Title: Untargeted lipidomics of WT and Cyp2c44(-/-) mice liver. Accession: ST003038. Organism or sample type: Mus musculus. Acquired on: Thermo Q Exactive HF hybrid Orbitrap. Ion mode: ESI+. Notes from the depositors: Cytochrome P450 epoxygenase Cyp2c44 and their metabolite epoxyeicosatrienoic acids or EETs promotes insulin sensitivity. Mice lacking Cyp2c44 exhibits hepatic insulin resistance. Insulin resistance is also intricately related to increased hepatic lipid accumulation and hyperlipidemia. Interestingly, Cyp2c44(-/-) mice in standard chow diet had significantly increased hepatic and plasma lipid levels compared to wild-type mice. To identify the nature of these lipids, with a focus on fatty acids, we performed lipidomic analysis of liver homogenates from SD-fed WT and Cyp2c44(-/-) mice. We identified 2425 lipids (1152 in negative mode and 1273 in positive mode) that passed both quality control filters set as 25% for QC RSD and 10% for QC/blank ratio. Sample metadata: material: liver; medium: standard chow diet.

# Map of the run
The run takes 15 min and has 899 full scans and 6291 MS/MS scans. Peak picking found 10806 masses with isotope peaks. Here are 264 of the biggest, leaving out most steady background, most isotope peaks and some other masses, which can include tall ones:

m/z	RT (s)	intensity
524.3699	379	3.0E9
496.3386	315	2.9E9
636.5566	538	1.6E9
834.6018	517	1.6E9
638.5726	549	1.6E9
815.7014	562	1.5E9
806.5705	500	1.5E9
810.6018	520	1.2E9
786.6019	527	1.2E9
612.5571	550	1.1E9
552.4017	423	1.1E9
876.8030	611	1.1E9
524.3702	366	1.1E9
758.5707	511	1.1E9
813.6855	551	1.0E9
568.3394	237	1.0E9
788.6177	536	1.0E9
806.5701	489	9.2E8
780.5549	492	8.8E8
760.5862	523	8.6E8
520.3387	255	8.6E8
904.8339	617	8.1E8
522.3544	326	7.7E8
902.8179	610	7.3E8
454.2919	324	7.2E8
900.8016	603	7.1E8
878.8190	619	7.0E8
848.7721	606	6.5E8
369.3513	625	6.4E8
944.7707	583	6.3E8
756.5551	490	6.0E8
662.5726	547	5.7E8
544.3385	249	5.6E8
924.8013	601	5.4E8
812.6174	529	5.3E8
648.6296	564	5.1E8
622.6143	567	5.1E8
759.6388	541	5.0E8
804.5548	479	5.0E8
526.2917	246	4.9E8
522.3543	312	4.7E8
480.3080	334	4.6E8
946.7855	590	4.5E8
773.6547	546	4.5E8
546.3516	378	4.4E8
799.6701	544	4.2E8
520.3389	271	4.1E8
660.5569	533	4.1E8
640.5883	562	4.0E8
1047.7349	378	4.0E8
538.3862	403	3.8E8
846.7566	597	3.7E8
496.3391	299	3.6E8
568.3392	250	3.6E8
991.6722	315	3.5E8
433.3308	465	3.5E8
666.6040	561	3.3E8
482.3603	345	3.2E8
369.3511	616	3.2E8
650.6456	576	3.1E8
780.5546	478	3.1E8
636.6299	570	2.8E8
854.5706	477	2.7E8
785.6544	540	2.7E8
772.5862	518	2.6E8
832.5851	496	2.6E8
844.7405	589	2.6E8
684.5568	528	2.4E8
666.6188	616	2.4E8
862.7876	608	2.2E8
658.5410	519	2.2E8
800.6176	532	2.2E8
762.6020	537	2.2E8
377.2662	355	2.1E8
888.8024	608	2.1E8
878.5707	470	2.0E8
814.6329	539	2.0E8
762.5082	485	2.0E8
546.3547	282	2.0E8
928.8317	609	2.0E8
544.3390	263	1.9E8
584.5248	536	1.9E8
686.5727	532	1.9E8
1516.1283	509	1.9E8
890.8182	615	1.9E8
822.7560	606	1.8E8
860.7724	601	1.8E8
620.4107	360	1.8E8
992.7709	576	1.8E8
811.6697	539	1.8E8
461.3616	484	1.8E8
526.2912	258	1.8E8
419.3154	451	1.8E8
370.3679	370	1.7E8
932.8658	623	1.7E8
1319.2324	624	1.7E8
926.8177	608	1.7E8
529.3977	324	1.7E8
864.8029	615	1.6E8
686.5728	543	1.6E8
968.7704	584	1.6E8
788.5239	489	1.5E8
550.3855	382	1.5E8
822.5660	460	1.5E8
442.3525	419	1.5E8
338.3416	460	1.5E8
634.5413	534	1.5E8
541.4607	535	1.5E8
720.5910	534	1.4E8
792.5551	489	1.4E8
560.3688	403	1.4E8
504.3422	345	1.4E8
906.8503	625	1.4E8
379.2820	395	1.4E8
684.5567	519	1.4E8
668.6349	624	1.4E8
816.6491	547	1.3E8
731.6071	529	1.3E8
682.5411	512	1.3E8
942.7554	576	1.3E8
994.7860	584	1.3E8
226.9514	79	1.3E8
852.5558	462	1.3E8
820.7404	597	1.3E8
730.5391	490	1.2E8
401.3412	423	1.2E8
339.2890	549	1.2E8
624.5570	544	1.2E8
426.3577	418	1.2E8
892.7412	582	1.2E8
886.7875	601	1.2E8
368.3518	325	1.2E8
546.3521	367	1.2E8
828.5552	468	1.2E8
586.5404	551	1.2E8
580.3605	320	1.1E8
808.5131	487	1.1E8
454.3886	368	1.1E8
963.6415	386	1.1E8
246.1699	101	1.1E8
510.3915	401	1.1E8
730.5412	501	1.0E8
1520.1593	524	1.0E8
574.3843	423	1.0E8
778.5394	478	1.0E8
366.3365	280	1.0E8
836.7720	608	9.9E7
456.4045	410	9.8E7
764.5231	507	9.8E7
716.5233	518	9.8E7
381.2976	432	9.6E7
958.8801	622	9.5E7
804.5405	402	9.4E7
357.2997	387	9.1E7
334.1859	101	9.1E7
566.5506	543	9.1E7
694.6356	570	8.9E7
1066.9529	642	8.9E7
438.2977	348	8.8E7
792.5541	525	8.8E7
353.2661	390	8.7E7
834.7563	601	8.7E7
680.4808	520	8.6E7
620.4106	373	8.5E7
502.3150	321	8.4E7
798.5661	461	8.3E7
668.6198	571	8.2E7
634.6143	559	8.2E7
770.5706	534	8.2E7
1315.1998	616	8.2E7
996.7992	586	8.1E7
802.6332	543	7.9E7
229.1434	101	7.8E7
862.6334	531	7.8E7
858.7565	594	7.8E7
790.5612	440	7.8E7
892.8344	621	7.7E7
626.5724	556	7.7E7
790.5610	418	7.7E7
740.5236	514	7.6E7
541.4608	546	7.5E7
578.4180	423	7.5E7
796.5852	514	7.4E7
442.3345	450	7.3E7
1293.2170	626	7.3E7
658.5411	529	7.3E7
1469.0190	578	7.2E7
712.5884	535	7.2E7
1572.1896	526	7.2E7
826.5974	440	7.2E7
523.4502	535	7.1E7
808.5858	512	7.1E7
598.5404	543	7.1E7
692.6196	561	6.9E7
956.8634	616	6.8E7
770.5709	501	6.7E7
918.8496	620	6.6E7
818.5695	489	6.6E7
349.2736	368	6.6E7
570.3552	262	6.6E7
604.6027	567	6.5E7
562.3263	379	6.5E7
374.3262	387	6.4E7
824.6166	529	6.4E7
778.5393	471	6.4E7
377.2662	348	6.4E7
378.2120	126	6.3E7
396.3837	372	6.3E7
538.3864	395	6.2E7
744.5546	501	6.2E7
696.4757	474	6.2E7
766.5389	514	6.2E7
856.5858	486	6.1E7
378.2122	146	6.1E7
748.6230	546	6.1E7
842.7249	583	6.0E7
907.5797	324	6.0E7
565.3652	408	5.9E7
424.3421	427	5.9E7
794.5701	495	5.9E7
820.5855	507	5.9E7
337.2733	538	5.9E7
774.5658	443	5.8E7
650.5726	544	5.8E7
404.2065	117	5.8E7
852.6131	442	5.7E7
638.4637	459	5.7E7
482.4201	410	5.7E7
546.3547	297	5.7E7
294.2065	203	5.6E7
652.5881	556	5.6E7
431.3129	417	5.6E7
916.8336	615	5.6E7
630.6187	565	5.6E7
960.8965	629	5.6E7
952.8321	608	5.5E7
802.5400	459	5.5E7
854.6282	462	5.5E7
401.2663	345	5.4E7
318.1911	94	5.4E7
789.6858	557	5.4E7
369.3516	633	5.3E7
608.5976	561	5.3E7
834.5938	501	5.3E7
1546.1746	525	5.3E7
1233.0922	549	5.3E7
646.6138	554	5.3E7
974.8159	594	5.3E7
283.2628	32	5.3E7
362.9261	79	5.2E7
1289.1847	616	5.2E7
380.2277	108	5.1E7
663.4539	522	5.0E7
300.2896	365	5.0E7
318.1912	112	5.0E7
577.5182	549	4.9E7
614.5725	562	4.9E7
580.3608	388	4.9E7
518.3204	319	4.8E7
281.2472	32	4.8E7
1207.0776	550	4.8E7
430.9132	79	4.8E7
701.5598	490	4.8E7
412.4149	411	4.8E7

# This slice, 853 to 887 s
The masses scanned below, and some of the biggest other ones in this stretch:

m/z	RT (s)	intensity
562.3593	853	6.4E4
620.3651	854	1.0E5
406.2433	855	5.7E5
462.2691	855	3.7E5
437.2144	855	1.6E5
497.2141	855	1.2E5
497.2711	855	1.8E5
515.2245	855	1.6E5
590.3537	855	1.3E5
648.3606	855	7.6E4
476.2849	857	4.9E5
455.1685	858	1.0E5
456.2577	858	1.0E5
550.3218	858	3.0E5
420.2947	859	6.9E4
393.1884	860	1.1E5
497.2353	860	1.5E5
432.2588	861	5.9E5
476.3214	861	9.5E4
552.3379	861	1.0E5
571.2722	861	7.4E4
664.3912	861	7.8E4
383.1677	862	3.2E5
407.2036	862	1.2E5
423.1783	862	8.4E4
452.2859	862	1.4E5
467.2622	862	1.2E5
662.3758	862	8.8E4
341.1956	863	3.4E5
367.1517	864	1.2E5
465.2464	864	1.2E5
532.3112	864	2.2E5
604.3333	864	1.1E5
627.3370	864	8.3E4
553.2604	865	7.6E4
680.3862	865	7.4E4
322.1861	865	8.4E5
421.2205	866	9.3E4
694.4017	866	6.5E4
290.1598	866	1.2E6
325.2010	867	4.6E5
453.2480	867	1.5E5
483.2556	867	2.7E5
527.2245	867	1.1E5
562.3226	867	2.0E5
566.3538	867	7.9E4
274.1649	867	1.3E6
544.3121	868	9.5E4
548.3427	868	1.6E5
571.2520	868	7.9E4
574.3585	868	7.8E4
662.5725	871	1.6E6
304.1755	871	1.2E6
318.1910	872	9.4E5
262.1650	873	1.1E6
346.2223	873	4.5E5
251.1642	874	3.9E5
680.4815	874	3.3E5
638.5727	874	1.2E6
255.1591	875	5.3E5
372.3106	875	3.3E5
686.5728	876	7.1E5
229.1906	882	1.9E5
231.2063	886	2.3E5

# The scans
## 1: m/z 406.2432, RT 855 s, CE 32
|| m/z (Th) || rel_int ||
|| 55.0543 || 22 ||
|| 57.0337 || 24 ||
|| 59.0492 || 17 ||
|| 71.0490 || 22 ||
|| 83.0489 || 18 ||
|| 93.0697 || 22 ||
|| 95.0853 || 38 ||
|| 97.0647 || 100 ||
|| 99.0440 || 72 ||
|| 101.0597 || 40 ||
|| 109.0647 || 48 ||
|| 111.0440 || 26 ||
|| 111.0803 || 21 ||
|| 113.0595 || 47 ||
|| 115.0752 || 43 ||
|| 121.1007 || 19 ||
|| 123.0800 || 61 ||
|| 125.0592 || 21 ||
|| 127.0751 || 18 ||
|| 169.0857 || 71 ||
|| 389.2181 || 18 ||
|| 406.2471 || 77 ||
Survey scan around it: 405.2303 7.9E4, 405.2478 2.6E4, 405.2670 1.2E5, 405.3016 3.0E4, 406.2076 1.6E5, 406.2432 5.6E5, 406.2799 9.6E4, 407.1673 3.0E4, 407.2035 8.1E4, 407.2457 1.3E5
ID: Candidate ion formulas, none certain: C19H36NO8+ 0.85. Top candidate: [M+NH4]+ of C19H32O8. Assuming C19H36NO8+: fragment formulas: 389.2181 C19H33O8+, 169.0857 C9H13O3+, 127.0751 C7H11O2+, 125.0592 C7H9O2+, 115.0752 C6H11O2+, 113.0595 C6H9O2+, 111.0803 C7H11O+, 111.0440 C6H7O2+, 109.0647 C7H9O+, 101.0597 C5H9O2+, 99.0440 C5H7O2+, 97.0647 C6H9O+, 95.0853 C7H11+, 93.0697 C7H9+, 83.0489 C5H7O+, 71.0490 C4H7O+, 59.0492 C3H7O+, 57.0337 C3H5O+, 55.0543 C4H7+.

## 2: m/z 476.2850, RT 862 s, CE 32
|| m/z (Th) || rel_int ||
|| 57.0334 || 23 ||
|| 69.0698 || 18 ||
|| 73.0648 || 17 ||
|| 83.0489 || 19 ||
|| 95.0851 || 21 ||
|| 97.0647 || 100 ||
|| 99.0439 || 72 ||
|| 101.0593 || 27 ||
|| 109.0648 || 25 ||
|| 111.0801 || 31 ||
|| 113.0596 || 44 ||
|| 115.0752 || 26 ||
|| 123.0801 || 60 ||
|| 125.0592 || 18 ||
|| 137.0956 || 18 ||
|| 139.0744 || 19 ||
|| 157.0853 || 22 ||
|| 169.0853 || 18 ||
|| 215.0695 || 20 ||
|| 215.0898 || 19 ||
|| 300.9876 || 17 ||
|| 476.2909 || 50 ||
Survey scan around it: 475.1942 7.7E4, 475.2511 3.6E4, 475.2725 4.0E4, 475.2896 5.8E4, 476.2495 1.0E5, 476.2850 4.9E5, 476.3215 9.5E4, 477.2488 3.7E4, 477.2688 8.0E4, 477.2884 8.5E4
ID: Best ion formula, uncertain: C23H42NO9+. Estimated probability 0.55.
Assigned peaks:
  57.0334: C3H5O+
  69.0698: C5H9+
  73.0648: C4H9O+
  83.0489: C5H7O+
  95.0851: C7H11+
  97.0647: C6H9O+
  99.0439: C5H7O2+
  101.0593: C5H9O2+
  109.0648: C7H9O+
  111.0801: C7H11O+
  113.0596: C6H9O2+
  115.0752: C6H11O2+
  125.0592: C7H9O2+
  137.0956: C9H13O+
  139.0744: C8H11O2+
  157.0853: C8H13O3+
  169.0853: C9H13O3+
  215.0695: C13H11O3+
  215.0898: C10H15O5+

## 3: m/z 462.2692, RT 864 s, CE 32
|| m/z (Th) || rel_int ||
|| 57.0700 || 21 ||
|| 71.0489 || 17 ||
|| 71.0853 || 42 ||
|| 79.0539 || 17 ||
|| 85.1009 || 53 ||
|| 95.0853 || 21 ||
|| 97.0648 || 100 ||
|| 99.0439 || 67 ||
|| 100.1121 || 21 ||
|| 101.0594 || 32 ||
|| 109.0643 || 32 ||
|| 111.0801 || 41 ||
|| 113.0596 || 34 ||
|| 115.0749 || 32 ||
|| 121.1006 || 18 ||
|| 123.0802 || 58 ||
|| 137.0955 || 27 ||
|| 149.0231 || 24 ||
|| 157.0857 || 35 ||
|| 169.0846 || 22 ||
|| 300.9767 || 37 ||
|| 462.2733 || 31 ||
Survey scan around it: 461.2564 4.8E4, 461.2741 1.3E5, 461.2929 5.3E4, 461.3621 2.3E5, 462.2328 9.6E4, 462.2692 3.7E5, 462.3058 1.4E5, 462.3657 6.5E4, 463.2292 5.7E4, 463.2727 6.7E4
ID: Best ion formula, uncertain: C26H40NO4S+. The call may need more than this one scan. Estimated probability 0.51.
Assigned peaks:
  57.0700: C4H9+
  71.0489: C4H7O+
  71.0853: C5H11+
  79.0539: C6H7+
  85.1009: C6H13+
  95.0853: C7H11+
  97.0648: C6H9O+
  99.0439: C5H7O2+
  100.1121: C6H14N+
  101.0594: C5H9O2+
  109.0643: C7H9O+
  111.0801: C7H11O+
  113.0596: C6H9O2+
  115.0749: C6H11O2+
  137.0955: C9H13O+
  149.0231: C8H5O3+
  157.0857: C8H13O3+
  169.0846: C9H13O3+

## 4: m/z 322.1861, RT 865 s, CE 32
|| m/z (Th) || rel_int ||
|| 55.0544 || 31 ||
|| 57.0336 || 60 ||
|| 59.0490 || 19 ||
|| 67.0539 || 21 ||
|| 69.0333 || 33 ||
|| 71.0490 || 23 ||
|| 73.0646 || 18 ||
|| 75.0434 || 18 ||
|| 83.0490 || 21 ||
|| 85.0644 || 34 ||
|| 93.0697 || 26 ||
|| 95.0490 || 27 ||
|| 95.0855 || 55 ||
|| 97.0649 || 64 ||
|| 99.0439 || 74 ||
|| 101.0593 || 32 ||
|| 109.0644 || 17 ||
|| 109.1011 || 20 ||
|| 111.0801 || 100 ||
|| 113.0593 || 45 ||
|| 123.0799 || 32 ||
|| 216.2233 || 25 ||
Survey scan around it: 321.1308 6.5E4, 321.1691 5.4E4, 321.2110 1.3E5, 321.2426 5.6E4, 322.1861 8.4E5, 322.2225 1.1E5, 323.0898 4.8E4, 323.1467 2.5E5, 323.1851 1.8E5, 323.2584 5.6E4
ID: Ion C14H28NO7+, likely [M+NH4]+ of C14H24O7; structure open. Estimated probability 0.84.
Assigned peaks:
  55.0544: C4H7+
  57.0336: C3H5O+
  59.0490: C3H7O+
  67.0539: C5H7+
  69.0333: C4H5O+
  71.0490: C4H7O+
  73.0646: C4H9O+
  75.0434: C3H7O2+
  83.0490: C5H7O+
  85.0644: C5H9O+
  93.0697: C7H9+
  95.0490: C6H7O+
  95.0855: C7H11+
  97.0649: C6H9O+
  99.0439: C5H7O2+
  101.0593: C5H9O2+
  109.0644: C7H9O+
  109.1011: C8H13+
  111.0801: C7H11O+
  113.0593: C6H9O2+

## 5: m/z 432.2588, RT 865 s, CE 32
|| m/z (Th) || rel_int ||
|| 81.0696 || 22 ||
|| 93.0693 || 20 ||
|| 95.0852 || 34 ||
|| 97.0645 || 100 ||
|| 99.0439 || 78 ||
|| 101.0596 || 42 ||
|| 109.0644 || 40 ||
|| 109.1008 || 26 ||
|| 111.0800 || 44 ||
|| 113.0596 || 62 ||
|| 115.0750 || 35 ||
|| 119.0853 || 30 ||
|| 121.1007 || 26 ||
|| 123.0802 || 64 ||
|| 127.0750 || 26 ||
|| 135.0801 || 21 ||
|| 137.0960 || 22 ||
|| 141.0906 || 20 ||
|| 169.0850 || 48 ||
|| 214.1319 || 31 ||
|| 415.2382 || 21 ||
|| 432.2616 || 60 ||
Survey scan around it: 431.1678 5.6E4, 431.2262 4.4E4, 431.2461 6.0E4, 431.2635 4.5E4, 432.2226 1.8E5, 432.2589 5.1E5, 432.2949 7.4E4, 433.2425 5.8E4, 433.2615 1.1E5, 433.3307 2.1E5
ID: Ion C21H38NO8+, likely [M+NH4]+ of C21H34O8; structure open. Estimated probability 0.77.
Assigned peaks:
  81.0696: C6H9+
  93.0693: C7H9+
  95.0852: C7H11+
  97.0645: C6H9O+
  99.0439: C5H7O2+
  101.0596: C5H9O2+
  109.0644: C7H9O+
  109.1008: C8H13+
  111.0800: C7H11O+
  113.0596: C6H9O2+
  115.0750: C6H11O2+
  119.0853: C9H11+
  127.0750: C7H11O2+
  135.0801: C9H11O+
  137.0960: C9H13O+
  141.0906: C8H13O2+
  169.0850: C9H13O3+
  432.2616: C21H38NO8+ (precursor)

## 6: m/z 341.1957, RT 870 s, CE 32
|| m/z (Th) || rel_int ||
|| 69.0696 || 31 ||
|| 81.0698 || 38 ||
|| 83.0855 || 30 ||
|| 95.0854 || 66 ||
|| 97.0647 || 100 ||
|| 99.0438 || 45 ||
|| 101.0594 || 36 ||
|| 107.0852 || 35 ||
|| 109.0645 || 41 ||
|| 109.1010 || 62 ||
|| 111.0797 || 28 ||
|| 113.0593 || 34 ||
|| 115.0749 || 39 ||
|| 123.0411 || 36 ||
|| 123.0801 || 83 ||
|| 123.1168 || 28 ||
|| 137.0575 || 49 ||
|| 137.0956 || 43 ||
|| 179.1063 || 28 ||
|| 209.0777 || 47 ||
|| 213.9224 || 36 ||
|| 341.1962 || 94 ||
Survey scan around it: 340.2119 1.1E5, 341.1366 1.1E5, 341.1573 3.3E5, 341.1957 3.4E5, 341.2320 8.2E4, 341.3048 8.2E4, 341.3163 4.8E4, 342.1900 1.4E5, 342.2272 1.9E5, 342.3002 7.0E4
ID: Composition C18H29O6+; not identified further. Another ion of the same compound would help confirm this. Estimated probability 0.91.
Assigned peaks:
  69.0696: C5H9+
  81.0698: C6H9+
  83.0855: C6H11+
  95.0854: C7H11+
  97.0647: C6H9O+
  99.0438: C5H7O2+
  101.0594: C5H9O2+
  107.0852: C8H11+
  109.0645: C7H9O+
  109.1010: C8H13+
  111.0797: C7H11O+
  113.0593: C6H9O2+
  115.0749: C6H11O2+
  137.0956: C9H13O+
  179.1063: C11H15O2+ loss of C7H14O4
  341.1962: C18H29O6+ (precursor)

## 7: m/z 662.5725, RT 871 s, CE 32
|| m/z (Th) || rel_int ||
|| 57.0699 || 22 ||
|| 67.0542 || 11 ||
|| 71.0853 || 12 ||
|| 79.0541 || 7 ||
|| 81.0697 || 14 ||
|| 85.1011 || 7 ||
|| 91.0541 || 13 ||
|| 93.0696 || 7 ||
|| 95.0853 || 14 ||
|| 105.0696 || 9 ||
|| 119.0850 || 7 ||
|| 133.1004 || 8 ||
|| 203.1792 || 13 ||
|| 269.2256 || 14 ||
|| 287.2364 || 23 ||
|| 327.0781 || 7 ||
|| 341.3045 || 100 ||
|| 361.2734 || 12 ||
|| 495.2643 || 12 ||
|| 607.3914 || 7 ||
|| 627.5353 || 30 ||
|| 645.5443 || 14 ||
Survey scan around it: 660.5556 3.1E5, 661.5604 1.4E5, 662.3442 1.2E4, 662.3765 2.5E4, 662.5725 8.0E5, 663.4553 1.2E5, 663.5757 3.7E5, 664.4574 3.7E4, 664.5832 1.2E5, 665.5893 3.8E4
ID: The fragments point to diacylglycerol: DG 18:0_20:4, C41H72O5, [M+NH4]+.
Assigned peaks:
  57.0699: C4H9+
  67.0542: C5H7+
  71.0853: C5H11+
  79.0541: C6H7+
  81.0697: C6H9+
  85.1011: C6H13+
  91.0541: C7H7+
  93.0696: C7H9+
  95.0853: C7H11+
  105.0696: C8H9+
  119.0850: C9H11+
  133.1004: C10H13+
  203.1792: C15H23+
  269.2256: C20H29+
  287.2364: C20H31O+
  341.3045: C21H41O3+
  361.2734: C23H37O3+
  627.5353: C41H71O4+ loss of H2O + NH3
  645.5443: C41H73O5+ loss of NH3

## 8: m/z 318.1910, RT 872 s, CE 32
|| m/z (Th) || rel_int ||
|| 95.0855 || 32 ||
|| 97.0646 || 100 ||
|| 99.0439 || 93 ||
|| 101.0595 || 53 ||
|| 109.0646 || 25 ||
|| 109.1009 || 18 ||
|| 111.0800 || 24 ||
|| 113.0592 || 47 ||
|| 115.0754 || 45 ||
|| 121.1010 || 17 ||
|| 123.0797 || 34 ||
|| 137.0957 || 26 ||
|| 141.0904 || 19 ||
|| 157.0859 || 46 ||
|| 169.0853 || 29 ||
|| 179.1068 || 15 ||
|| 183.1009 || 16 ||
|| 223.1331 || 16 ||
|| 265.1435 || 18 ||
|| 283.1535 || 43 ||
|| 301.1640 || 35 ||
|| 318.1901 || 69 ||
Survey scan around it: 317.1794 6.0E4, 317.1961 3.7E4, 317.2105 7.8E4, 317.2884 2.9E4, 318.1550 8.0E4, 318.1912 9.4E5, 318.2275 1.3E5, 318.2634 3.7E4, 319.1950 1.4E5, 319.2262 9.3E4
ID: Composition C15H28NO6+; not identified further. Estimated probability 0.97.
Assigned peaks:
  95.0855: C7H11+
  97.0646: C6H9O+
  99.0439: C5H7O2+
  101.0595: C5H9O2+
  109.0646: C7H9O+
  109.1009: C8H13+
  111.0800: C7H11O+
  113.0592: C6H9O2+
  115.0754: C6H11O2+
  137.0957: C9H13O+ loss of C6H15NO5
  141.0904: C8H13O2+ loss of C7H15NO4
  157.0859: C8H13O3+ loss of C7H15NO3
  169.0853: C9H13O3+ loss of C6H15NO3
  183.1009: C10H15O3+ loss of C5H13NO3
  223.1331: C13H19O3+
  265.1435: C15H21O4+ loss of 2 H2O + NH3
  283.1535: C15H23O5+ loss of H2O + NH3
  301.1640: C15H25O6+ loss of NH3
  318.1901: C15H28NO6+ (precursor)

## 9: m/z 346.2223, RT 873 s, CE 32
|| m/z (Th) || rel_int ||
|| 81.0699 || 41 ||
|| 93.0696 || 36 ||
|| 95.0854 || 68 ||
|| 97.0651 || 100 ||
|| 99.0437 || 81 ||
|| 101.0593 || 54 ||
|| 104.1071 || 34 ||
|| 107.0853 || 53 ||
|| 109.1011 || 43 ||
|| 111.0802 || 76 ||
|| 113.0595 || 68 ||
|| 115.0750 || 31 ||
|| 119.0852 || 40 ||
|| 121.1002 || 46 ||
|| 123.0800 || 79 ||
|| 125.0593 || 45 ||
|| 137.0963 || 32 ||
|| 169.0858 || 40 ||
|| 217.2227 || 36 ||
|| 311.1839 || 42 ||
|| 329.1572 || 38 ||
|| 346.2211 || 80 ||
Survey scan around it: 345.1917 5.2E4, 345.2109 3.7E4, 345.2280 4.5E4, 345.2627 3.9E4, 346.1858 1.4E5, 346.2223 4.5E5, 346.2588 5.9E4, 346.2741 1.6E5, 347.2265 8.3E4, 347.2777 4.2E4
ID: Composition C17H32NO6+; not identified further. Estimated probability 0.96.
Assigned peaks:
  81.0699: C6H9+
  93.0696: C7H9+
  95.0854: C7H11+
  97.0651: C6H9O+
  99.0437: C5H7O2+
  101.0593: C5H9O2+
  107.0853: C8H11+
  109.1011: C8H13+
  111.0802: C7H11O+
  113.0595: C6H9O2+
  115.0750: C6H11O2+
  119.0852: C9H11+
  125.0593: C7H9O2+
  137.0963: C9H13O+
  169.0858: C9H13O3+ loss of C8H19NO3
  311.1839: C17H27O5+ loss of H2O + NH3
  346.2211: C17H32NO6+ (precursor)

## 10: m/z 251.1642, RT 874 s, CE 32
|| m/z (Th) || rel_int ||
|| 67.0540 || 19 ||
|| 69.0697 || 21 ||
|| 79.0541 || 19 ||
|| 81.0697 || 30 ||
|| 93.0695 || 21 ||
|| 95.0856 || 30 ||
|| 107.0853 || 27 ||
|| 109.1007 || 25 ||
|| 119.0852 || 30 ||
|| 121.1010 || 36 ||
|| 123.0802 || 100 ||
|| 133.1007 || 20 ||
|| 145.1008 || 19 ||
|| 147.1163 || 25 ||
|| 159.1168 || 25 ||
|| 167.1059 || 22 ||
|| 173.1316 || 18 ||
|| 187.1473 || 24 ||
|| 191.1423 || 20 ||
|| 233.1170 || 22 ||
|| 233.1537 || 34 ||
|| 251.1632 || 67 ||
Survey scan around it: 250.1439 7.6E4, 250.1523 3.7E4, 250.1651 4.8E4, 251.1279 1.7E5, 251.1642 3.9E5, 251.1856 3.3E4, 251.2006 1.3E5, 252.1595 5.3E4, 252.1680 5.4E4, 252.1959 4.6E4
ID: Composition C15H23O3+; not identified further. Estimated probability 1.00.
Assigned peaks:
  67.0540: C5H7+ loss of C10H16O3
  69.0697: C5H9+ loss of C10H14O3
  79.0541: C6H7+ loss of C9H16O3
  81.0697: C6H9+ loss of C9H14O3
  93.0695: C7H9+ loss of C8H14O3
  95.0856: C7H11+ loss of C8H12O3
  107.0853: C8H11+ loss of C7H12O3
  109.1007: C8H13+ loss of C7H10O3
  119.0852: C9H11+ loss of C6H12O3
  133.1007: C10H13+ loss of C5H10O3
  145.1008: C11H13+ loss of C4H10O3
  147.1163: C11H15+ loss of C4H8O3
  159.1168: C12H15+ loss of C3H8O3
  167.1059: C10H15O2+ loss of C5H8O
  173.1316: C13H17+ loss of C2H6O3
  187.1473: C14H19+ loss of CH2O2 + H2O
  191.1423: C13H19O+ loss of C2H4O2
  233.1537: C15H21O2+ loss of H2O
  251.1632: C15H23O3+ (precursor)

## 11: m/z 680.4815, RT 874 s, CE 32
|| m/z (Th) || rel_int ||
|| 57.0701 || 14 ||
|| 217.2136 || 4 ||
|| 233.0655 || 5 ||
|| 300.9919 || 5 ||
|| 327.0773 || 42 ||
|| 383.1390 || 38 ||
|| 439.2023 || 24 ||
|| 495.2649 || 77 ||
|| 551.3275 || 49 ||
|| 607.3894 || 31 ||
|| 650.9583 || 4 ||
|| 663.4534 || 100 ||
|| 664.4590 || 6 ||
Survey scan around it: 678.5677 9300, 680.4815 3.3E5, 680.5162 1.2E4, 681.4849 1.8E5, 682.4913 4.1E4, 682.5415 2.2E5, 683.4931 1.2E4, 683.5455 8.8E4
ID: Tris(2,4-di-tert-butylphenyl)phosphate, CC(C)(C)c1ccc(OP(=O)(Oc2ccc(C(C)(C)C)cc2C(C)(C)C)Oc2ccc(C(C)(C)C)cc2C(C)(C)C)c(C(C)(C)C)c1 or a close isomer (C42H63O4P, [M+NH4]+). Estimated probability 0.90. Class: Organic phosphoric acids and derivatives.
Assigned peaks:
  57.0701: C4H9+
  327.0773: C18H16O4P+
  383.1390: C22H24O4P+
  439.2023: C26H32O4P+
  495.2649: C30H40O4P+ loss of C12H27N
  551.3275: C34H48O4P+ loss of C8H19N
  607.3894: C38H56O4P+ loss of C4H11N
  663.4534: C42H64O4P+ loss of NH3
Chance of each structure for C42H63O4P [M+NH4]+:
  Tris(2,4-di-tert-butylphenyl)phosphate, CC(C)(C)c1ccc(OP(=O)(Oc2ccc(C(C)(C)C)cc2C(C)(C)C)Oc2ccc(C(C)(C)C)cc2C(C)(C)C)c(C(C)(C)C)c1, p=41%
  something else, p=59%

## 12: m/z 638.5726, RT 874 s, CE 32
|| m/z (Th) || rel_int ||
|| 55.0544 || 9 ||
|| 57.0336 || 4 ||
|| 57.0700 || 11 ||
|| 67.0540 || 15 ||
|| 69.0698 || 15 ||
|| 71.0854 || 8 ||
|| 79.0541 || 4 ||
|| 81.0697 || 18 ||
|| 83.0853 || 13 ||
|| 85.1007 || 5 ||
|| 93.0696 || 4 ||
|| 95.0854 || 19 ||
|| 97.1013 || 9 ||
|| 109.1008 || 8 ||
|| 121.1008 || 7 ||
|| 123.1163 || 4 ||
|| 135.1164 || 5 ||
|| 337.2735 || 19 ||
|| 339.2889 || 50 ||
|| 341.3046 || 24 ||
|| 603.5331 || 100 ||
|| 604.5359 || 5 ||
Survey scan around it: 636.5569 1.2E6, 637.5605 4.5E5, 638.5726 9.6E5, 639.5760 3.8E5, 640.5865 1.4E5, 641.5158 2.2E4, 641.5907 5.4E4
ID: Level 3: DG 36:2 | C39H72O5 | [M+NH4]+.
Assigned peaks:
  55.0544: C4H7+
  57.0336: C3H5O+
  57.0700: C4H9+
  67.0540: C5H7+
  69.0698: C5H9+
  71.0854: C5H11+
  79.0541: C6H7+
  81.0697: C6H9+
  83.0853: C6H11+
  85.1007: C6H13+
  93.0696: C7H9+
  95.0854: C7H11+
  97.1013: C7H13+
  109.1008: C8H13+
  135.1164: C10H15+
  337.2735: C21H37O3+
  339.2889: C21H39O3+
  341.3046: C21H41O3+
  603.5331: C39H71O4+ loss of H2O + NH3

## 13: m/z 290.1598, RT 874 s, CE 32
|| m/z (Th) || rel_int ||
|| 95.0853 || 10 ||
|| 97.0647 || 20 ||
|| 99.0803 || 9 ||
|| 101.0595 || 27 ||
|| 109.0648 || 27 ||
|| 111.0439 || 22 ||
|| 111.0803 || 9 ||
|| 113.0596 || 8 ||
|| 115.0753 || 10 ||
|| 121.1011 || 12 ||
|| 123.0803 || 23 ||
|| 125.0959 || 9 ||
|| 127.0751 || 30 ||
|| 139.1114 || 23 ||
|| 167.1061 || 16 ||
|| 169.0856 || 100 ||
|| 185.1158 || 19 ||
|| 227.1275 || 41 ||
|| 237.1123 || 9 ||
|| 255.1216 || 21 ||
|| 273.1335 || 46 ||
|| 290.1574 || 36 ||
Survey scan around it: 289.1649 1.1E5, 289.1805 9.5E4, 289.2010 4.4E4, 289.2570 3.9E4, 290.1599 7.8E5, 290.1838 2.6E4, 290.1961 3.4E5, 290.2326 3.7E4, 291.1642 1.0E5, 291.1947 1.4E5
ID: Composition C13H24NO6+; not identified further. Estimated probability 0.95.
Assigned peaks:
  95.0853: C7H11+ loss of C6H13NO6
  97.0647: C6H9O+ loss of C7H15NO5
  99.0803: C6H11O+ loss of C7H13NO5
  101.0595: C5H9O2+ loss of C8H15NO4
  109.0648: C7H9O+ loss of C6H15NO5
  111.0439: C6H7O2+ loss of C7H17NO4
  111.0803: C7H11O+ loss of C6H13NO5
  113.0596: C6H9O2+ loss of C7H15NO4
  115.0753: C6H11O2+ loss of C7H13NO4
  125.0959: C8H13O+ loss of C5H11NO5
  127.0751: C7H11O2+ loss of C6H13NO4
  139.1114: C9H15O+ loss of C4H9NO5
  167.1061: C10H15O2+ loss of C3H9NO4
  169.0856: C9H13O3+ loss of C4H11NO3
  185.1158: C10H17O3+ loss of C3H7NO3
  227.1275: C12H19O4+ loss of CH5NO2
  237.1123: C13H17O4+ loss of 2 H2O + NH3
  255.1216: C13H19O5+ loss of H2O + NH3
  273.1335: C13H21O6+ loss of NH3
  290.1574: C13H24NO6+ (precursor)

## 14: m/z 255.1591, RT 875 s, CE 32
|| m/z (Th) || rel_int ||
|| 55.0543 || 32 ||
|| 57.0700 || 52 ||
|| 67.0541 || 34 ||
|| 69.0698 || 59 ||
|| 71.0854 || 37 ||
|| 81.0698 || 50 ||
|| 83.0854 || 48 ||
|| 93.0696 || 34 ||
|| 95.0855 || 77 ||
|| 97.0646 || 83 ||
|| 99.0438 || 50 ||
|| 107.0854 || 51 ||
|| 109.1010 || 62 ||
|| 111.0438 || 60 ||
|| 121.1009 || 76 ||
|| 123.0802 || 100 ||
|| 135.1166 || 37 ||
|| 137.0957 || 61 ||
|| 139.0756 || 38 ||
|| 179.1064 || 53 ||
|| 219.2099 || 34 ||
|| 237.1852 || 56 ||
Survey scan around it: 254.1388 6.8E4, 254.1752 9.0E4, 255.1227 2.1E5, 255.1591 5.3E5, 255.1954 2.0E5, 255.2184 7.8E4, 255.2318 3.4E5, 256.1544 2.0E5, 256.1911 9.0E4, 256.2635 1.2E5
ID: Composition C14H23O4+; not identified further. Estimated probability 0.97.
Assigned peaks:
  55.0543: C4H7+
  57.0700: C4H9+ loss of C10H14O4
  67.0541: C5H7+ loss of C9H16O4
  69.0698: C5H9+ loss of C9H14O4
  71.0854: C5H11+ loss of C9H12O4
  81.0698: C6H9+ loss of C8H14O4
  83.0854: C6H11+ loss of C8H12O4
  93.0696: C7H9+ loss of C7H14O4
  95.0855: C7H11+ loss of C7H12O4
  97.0646: C6H9O+ loss of C8H14O3
  99.0438: C5H7O2+ loss of C9H16O2
  107.0854: C8H11+ loss of C6H12O4
  109.1010: C8H13+ loss of C6H10O4
  111.0438: C6H7O2+ loss of C8H16O2
  135.1166: C10H15+ loss of C4H8O4
  137.0957: C9H13O+ loss of C5H10O3
  139.0756: C8H11O2+ loss of C6H12O2
  179.1064: C11H15O2+ loss of C3H8O2

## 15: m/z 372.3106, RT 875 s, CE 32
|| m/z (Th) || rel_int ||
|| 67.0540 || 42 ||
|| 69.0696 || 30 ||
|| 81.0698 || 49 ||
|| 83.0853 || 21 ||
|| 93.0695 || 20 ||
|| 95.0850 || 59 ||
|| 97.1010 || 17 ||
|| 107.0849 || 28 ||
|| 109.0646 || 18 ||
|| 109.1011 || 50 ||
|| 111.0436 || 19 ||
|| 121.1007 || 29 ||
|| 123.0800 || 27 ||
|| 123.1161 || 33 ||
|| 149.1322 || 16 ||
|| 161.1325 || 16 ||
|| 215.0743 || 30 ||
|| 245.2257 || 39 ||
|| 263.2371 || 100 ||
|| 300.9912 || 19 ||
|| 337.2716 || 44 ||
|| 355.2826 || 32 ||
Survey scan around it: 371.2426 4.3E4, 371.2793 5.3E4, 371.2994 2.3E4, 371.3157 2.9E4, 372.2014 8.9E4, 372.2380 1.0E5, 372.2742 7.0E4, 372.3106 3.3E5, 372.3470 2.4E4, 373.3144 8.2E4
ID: Lipid MG 18:2 (C21H38O4, [M+NH4]+); chains and positions are not fixed. Estimated probability 0.95.
Assigned peaks:
  67.0540: C5H7+
  69.0696: C5H9+
  81.0698: C6H9+
  83.0853: C6H11+
  93.0695: C7H9+
  95.0850: C7H11+
  97.1010: C7H13+
  107.0849: C8H11+
  109.0646: C7H9O+
  109.1011: C8H13+
  111.0436: C6H7O2+
  149.1322: C11H17+
  161.1325: C12H17+
  245.2257: C18H29+
  263.2371: C18H31O+
  337.2716: C21H37O3+ loss of H2O + NH3
  355.2826: C21H39O4+ loss of NH3

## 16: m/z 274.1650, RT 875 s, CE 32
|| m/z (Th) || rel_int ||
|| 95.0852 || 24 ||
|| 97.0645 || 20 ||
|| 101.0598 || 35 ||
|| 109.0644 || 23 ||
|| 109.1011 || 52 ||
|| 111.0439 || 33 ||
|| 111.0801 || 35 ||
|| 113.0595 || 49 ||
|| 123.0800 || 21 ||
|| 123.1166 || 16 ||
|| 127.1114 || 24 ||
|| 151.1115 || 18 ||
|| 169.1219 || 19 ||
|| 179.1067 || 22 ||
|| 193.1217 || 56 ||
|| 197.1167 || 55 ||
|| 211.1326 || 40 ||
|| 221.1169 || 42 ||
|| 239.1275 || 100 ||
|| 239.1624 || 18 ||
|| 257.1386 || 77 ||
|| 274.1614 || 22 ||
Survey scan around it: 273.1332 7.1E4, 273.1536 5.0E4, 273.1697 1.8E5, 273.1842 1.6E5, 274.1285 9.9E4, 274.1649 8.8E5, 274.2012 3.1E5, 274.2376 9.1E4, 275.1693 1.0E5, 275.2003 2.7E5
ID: Composition C13H24NO5+; not identified further. Estimated probability 1.00.
Assigned peaks:
  95.0852: C7H11+ loss of C6H13NO5
  97.0645: C6H9O+ loss of C7H15NO4
  101.0598: C5H9O2+ loss of C8H15NO3
  109.0644: C7H9O+ loss of C6H15NO4
  109.1011: C8H13+ loss of C5H11NO5
  111.0439: C6H7O2+ loss of C7H17NO3
  111.0801: C7H11O+ loss of C6H13NO4
  113.0595: C6H9O2+ loss of C7H15NO3
  127.1114: C8H15O+ loss of C5H9NO4
  151.1115: C10H15O+ loss of C3H9NO4
  169.1219: C10H17O2+ loss of C3H7NO3
  179.1067: C11H15O2+
  193.1217: C12H17O2+
  197.1167: C11H17O3+ loss of C2H7NO2
  211.1326: C12H19O3+ loss of CH5NO2
  221.1169: C13H17O3+ loss of 2 H2O + NH3
  239.1275: C13H19O4+ loss of H2O + NH3
  257.1386: C13H21O5+ loss of NH3
  274.1614: C13H24NO5+ (precursor)

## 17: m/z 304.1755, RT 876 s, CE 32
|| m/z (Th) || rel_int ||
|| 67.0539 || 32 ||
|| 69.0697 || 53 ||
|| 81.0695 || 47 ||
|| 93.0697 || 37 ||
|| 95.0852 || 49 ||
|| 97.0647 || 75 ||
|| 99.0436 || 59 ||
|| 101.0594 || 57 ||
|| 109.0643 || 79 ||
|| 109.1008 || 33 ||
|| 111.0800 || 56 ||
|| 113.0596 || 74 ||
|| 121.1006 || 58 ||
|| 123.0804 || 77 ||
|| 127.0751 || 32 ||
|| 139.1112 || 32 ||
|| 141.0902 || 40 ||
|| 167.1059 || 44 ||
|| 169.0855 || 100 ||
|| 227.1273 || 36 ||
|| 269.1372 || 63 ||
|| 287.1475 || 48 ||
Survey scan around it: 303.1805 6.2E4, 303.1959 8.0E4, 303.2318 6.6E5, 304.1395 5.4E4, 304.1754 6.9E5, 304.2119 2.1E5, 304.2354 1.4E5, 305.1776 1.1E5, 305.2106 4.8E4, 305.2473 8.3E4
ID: Ion C14H26NO6+, likely [M+NH4]+ of C14H22O6; structure open. Estimated probability 0.95.
Assigned peaks:
  67.0539: C5H7+
  69.0697: C5H9+
  81.0695: C6H9+
  93.0697: C7H9+
  95.0852: C7H11+
  97.0647: C6H9O+
  99.0436: C5H7O2+
  101.0594: C5H9O2+
  109.0643: C7H9O+ loss of C7H17NO5
  109.1008: C8H13+ loss of C6H13NO6
  111.0800: C7H11O+ loss of C7H15NO5
  113.0596: C6H9O2+ loss of C8H17NO4
  127.0751: C7H11O2+ loss of C7H15NO4
  139.1112: C9H15O+ loss of C5H11NO5
  141.0902: C8H13O2+ loss of C6H13NO4
  167.1059: C10H15O2+ loss of C4H11NO4
  169.0855: C9H13O3+ loss of C5H13NO3
  227.1273: C12H19O4+ loss of C2H7NO2
  269.1372: C14H21O5+ loss of H2O + NH3
  287.1475: C14H23O6+ loss of NH3

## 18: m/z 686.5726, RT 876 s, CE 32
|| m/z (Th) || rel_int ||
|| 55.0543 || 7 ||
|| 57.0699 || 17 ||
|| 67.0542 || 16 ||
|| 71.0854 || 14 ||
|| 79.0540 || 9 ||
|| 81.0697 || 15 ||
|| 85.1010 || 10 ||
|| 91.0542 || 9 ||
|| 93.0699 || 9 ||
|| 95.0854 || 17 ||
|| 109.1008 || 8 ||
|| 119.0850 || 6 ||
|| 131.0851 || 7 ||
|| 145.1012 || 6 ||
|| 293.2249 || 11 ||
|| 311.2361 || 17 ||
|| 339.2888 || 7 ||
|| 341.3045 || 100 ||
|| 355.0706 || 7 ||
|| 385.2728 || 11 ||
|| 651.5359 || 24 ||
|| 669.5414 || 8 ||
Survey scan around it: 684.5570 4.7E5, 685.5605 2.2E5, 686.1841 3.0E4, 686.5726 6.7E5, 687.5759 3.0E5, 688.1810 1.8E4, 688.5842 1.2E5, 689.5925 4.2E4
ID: The fragments point to diacylglycerol: DG 18:0_22:6, C43H72O5, [M+NH4]+.
Assigned peaks:
  55.0543: C4H7+
  57.0699: C4H9+
  67.0542: C5H7+
  71.0854: C5H11+
  79.0540: C6H7+
  81.0697: C6H9+
  85.1010: C6H13+
  91.0542: C7H7+
  93.0699: C7H9+
  95.0854: C7H11+
  109.1008: C8H13+
  119.0850: C9H11+
  131.0851: C10H11+
  145.1012: C11H13+
  293.2249: C22H29+
  311.2361: C22H31O+
  339.2888: C21H39O3+
  341.3045: C21H41O3+
  385.2728: C25H37O3+
  651.5359: C43H71O4+ loss of H2O + NH3
  669.5414: C43H73O5+ loss of NH3

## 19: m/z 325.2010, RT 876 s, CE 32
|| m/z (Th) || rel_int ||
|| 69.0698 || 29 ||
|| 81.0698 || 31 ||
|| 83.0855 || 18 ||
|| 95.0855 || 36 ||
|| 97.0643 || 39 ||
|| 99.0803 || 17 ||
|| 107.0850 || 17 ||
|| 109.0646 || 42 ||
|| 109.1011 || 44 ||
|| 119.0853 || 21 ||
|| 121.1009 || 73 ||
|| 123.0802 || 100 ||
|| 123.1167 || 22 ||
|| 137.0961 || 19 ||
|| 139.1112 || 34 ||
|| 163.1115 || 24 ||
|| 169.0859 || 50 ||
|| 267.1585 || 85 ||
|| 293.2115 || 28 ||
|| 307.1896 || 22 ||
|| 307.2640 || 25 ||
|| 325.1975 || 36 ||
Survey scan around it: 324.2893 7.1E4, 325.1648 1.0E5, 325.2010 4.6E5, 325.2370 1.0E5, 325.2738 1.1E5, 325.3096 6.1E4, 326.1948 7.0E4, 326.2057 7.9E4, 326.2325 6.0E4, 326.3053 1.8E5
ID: Composition C18H29O5+; not identified further. Estimated probability 0.99.
Assigned peaks:
  69.0698: C5H9+
  81.0698: C6H9+
  83.0855: C6H11+
  95.0855: C7H11+
  97.0643: C6H9O+
  99.0803: C6H11O+
  107.0850: C8H11+
  109.0646: C7H9O+
  109.1011: C8H13+
  119.0853: C9H11+
  137.0961: C9H13O+ loss of C9H16O4
  139.1112: C9H15O+ loss of C9H14O4
  163.1115: C11H15O+ loss of C7H14O4
  169.0859: C9H13O3+ loss of C9H16O2
  267.1585: C15H23O4+ loss of C3H6O
  307.1896: C18H27O4+ loss of H2O
  325.1975: C18H29O5+ (precursor)

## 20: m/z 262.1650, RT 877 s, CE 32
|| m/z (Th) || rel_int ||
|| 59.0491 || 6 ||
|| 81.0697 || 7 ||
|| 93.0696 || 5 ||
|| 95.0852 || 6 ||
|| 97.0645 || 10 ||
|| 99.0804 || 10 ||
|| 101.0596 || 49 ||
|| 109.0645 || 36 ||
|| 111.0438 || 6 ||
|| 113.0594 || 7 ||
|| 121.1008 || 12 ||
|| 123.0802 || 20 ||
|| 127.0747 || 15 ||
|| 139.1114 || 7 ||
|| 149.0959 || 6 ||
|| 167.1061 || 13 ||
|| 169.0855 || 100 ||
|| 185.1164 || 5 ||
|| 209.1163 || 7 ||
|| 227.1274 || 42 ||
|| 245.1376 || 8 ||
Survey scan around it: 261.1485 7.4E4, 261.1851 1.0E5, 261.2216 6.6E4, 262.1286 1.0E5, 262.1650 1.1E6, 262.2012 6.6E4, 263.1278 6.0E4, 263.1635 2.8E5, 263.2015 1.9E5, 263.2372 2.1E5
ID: Ion C12H24NO5+, likely [M+NH4]+ of C12H20O5; structure open. Estimated probability 0.98.
Assigned peaks:
  59.0491: C3H7O+
  81.0697: C6H9+ loss of C6H15NO5
  93.0696: C7H9+
  95.0852: C7H11+ loss of C5H13NO5
  97.0645: C6H9O+ loss of C6H15NO4
  99.0804: C6H11O+ loss of C6H13NO4
  101.0596: C5H9O2+ loss of C7H15NO3
  109.0645: C7H9O+
  111.0438: C6H7O2+
  113.0594: C6H9O2+ loss of C6H15NO3
  127.0747: C7H11O2+ loss of C5H13NO3
  139.1114: C9H15O+ loss of C3H9NO4
  149.0959: C10H13O+
  167.1061: C10H15O2+
  169.0855: C9H13O3+
  185.1164: C10H17O3+ loss of C2H7NO2
  209.1163: C12H17O3+ loss of 2 H2O + NH3
  227.1274: C12H19O4+ loss of H2O + NH3
  245.1376: C12H21O5+ loss of NH3

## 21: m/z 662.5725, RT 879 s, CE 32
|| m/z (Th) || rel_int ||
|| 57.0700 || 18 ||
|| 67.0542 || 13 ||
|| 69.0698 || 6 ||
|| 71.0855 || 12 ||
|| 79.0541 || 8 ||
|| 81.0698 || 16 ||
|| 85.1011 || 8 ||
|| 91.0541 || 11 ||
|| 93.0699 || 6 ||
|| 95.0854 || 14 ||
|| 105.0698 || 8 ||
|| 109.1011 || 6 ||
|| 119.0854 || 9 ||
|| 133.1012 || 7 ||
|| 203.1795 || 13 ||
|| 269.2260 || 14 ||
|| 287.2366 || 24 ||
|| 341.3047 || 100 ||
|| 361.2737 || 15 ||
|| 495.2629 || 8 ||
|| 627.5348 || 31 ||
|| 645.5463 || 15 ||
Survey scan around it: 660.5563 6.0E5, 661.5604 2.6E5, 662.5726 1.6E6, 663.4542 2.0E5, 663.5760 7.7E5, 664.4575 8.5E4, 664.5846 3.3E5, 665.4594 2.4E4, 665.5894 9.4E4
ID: [M+NH4]+ of DG 18:0_20:4, C41H72O5 (rule-based lipid annotation). Double-bond positions are not determined.
Assigned peaks:
  57.0700: C4H9+
  67.0542: C5H7+
  69.0698: C5H9+
  71.0855: C5H11+
  79.0541: C6H7+
  81.0698: C6H9+
  85.1011: C6H13+
  91.0541: C7H7+
  93.0699: C7H9+
  95.0854: C7H11+
  105.0698: C8H9+
  109.1011: C8H13+
  119.0854: C9H11+
  133.1012: C10H13+
  203.1795: C15H23+
  269.2260: C20H29+
  287.2366: C20H31O+
  341.3047: C21H41O3+
  361.2737: C23H37O3+
  627.5348: C41H71O4+ loss of H2O + NH3
  645.5463: C41H73O5+ loss of NH3

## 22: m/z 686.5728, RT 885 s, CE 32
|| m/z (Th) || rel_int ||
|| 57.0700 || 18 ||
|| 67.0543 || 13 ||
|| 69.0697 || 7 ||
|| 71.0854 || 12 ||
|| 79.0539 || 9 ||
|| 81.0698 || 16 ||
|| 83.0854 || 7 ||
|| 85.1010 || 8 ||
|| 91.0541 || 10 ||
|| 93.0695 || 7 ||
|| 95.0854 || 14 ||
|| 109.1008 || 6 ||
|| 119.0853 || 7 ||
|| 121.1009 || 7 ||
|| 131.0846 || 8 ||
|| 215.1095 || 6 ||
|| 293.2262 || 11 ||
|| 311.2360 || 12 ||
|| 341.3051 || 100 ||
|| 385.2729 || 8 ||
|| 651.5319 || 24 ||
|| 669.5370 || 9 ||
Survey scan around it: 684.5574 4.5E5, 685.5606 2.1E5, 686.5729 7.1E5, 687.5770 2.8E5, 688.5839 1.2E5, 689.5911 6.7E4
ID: The fragments point to diacylglycerol: DG 18:0_22:6, C43H72O5, [M+NH4]+.
Assigned peaks:
  57.0700: C4H9+
  67.0543: C5H7+
  69.0697: C5H9+
  71.0854: C5H11+
  79.0539: C6H7+
  81.0698: C6H9+
  83.0854: C6H11+
  85.1010: C6H13+
  91.0541: C7H7+
  93.0695: C7H9+
  95.0854: C7H11+
  109.1008: C8H13+
  119.0853: C9H11+
  131.0846: C10H11+
  293.2262: C22H29+
  311.2360: C22H31O+
  341.3051: C21H41O3+
  385.2729: C25H37O3+
  651.5319: C43H71O4+ loss of H2O + NH3

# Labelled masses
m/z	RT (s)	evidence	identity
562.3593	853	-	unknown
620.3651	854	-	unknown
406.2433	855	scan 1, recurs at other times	unknown (perhaps background, or a peak's tail)
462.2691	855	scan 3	tentatively C26H40NO4S+
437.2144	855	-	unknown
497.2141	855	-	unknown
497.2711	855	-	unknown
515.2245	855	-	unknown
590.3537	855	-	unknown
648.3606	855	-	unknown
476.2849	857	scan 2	tentatively C23H42NO9+
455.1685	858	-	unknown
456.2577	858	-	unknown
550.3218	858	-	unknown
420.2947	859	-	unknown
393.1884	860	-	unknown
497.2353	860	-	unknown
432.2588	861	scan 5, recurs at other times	probably C21H34O8 [M+NH4]+ (perhaps background, or a peak's tail)
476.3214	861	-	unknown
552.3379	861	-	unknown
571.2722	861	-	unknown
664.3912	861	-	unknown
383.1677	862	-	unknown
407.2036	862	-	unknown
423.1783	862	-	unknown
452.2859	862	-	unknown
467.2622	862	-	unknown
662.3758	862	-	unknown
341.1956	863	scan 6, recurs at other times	probably C18H29O6+ (perhaps background, or a peak's tail)
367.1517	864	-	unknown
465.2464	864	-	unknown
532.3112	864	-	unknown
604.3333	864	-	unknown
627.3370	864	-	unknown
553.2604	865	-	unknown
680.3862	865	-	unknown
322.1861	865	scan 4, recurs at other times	probably C14H24O7 [M+NH4]+ (perhaps background, or a peak's tail)
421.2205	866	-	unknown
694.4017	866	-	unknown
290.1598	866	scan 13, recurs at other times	C13H24NO6+ (perhaps background, or a peak's tail)
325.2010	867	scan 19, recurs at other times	C18H29O5+ (perhaps background, or a peak's tail)
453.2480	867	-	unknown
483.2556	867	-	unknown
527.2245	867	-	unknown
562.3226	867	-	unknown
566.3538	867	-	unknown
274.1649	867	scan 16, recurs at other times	C13H24NO5+ (perhaps background, or a peak's tail)
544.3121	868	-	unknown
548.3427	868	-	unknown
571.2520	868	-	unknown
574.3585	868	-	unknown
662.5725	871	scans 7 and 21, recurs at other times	DG 18:0_20:4, C41H72O5 [M+NH4]+ (perhaps background, or a peak's tail)
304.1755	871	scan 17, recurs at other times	probably C14H22O6 [M+NH4]+ (perhaps background, or a peak's tail)
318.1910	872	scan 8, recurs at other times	C15H28NO6+ (perhaps background, or a peak's tail)
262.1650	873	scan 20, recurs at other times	probably C12H20O5 [M+NH4]+ (perhaps background, or a peak's tail)
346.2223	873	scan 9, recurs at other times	C17H32NO6+ (perhaps background, or a peak's tail)
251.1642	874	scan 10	C15H23O3+
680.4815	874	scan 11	Tris(2,4-di-tert-butylphenyl)phosphate or an isomer, C42H63O4P [M+NH4]+, usually a lab contaminant
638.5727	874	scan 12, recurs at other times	DG 36:2, C39H72O5 [M+NH4]+ (perhaps background, or a peak's tail)
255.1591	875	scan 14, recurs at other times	C14H23O4+ (perhaps background, or a peak's tail)
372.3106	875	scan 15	MG 18:2, C21H38O4 [M+NH4]+
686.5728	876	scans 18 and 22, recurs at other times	DG 18:0_22:6, C43H72O5 [M+NH4]+ (perhaps background, or a peak's tail)
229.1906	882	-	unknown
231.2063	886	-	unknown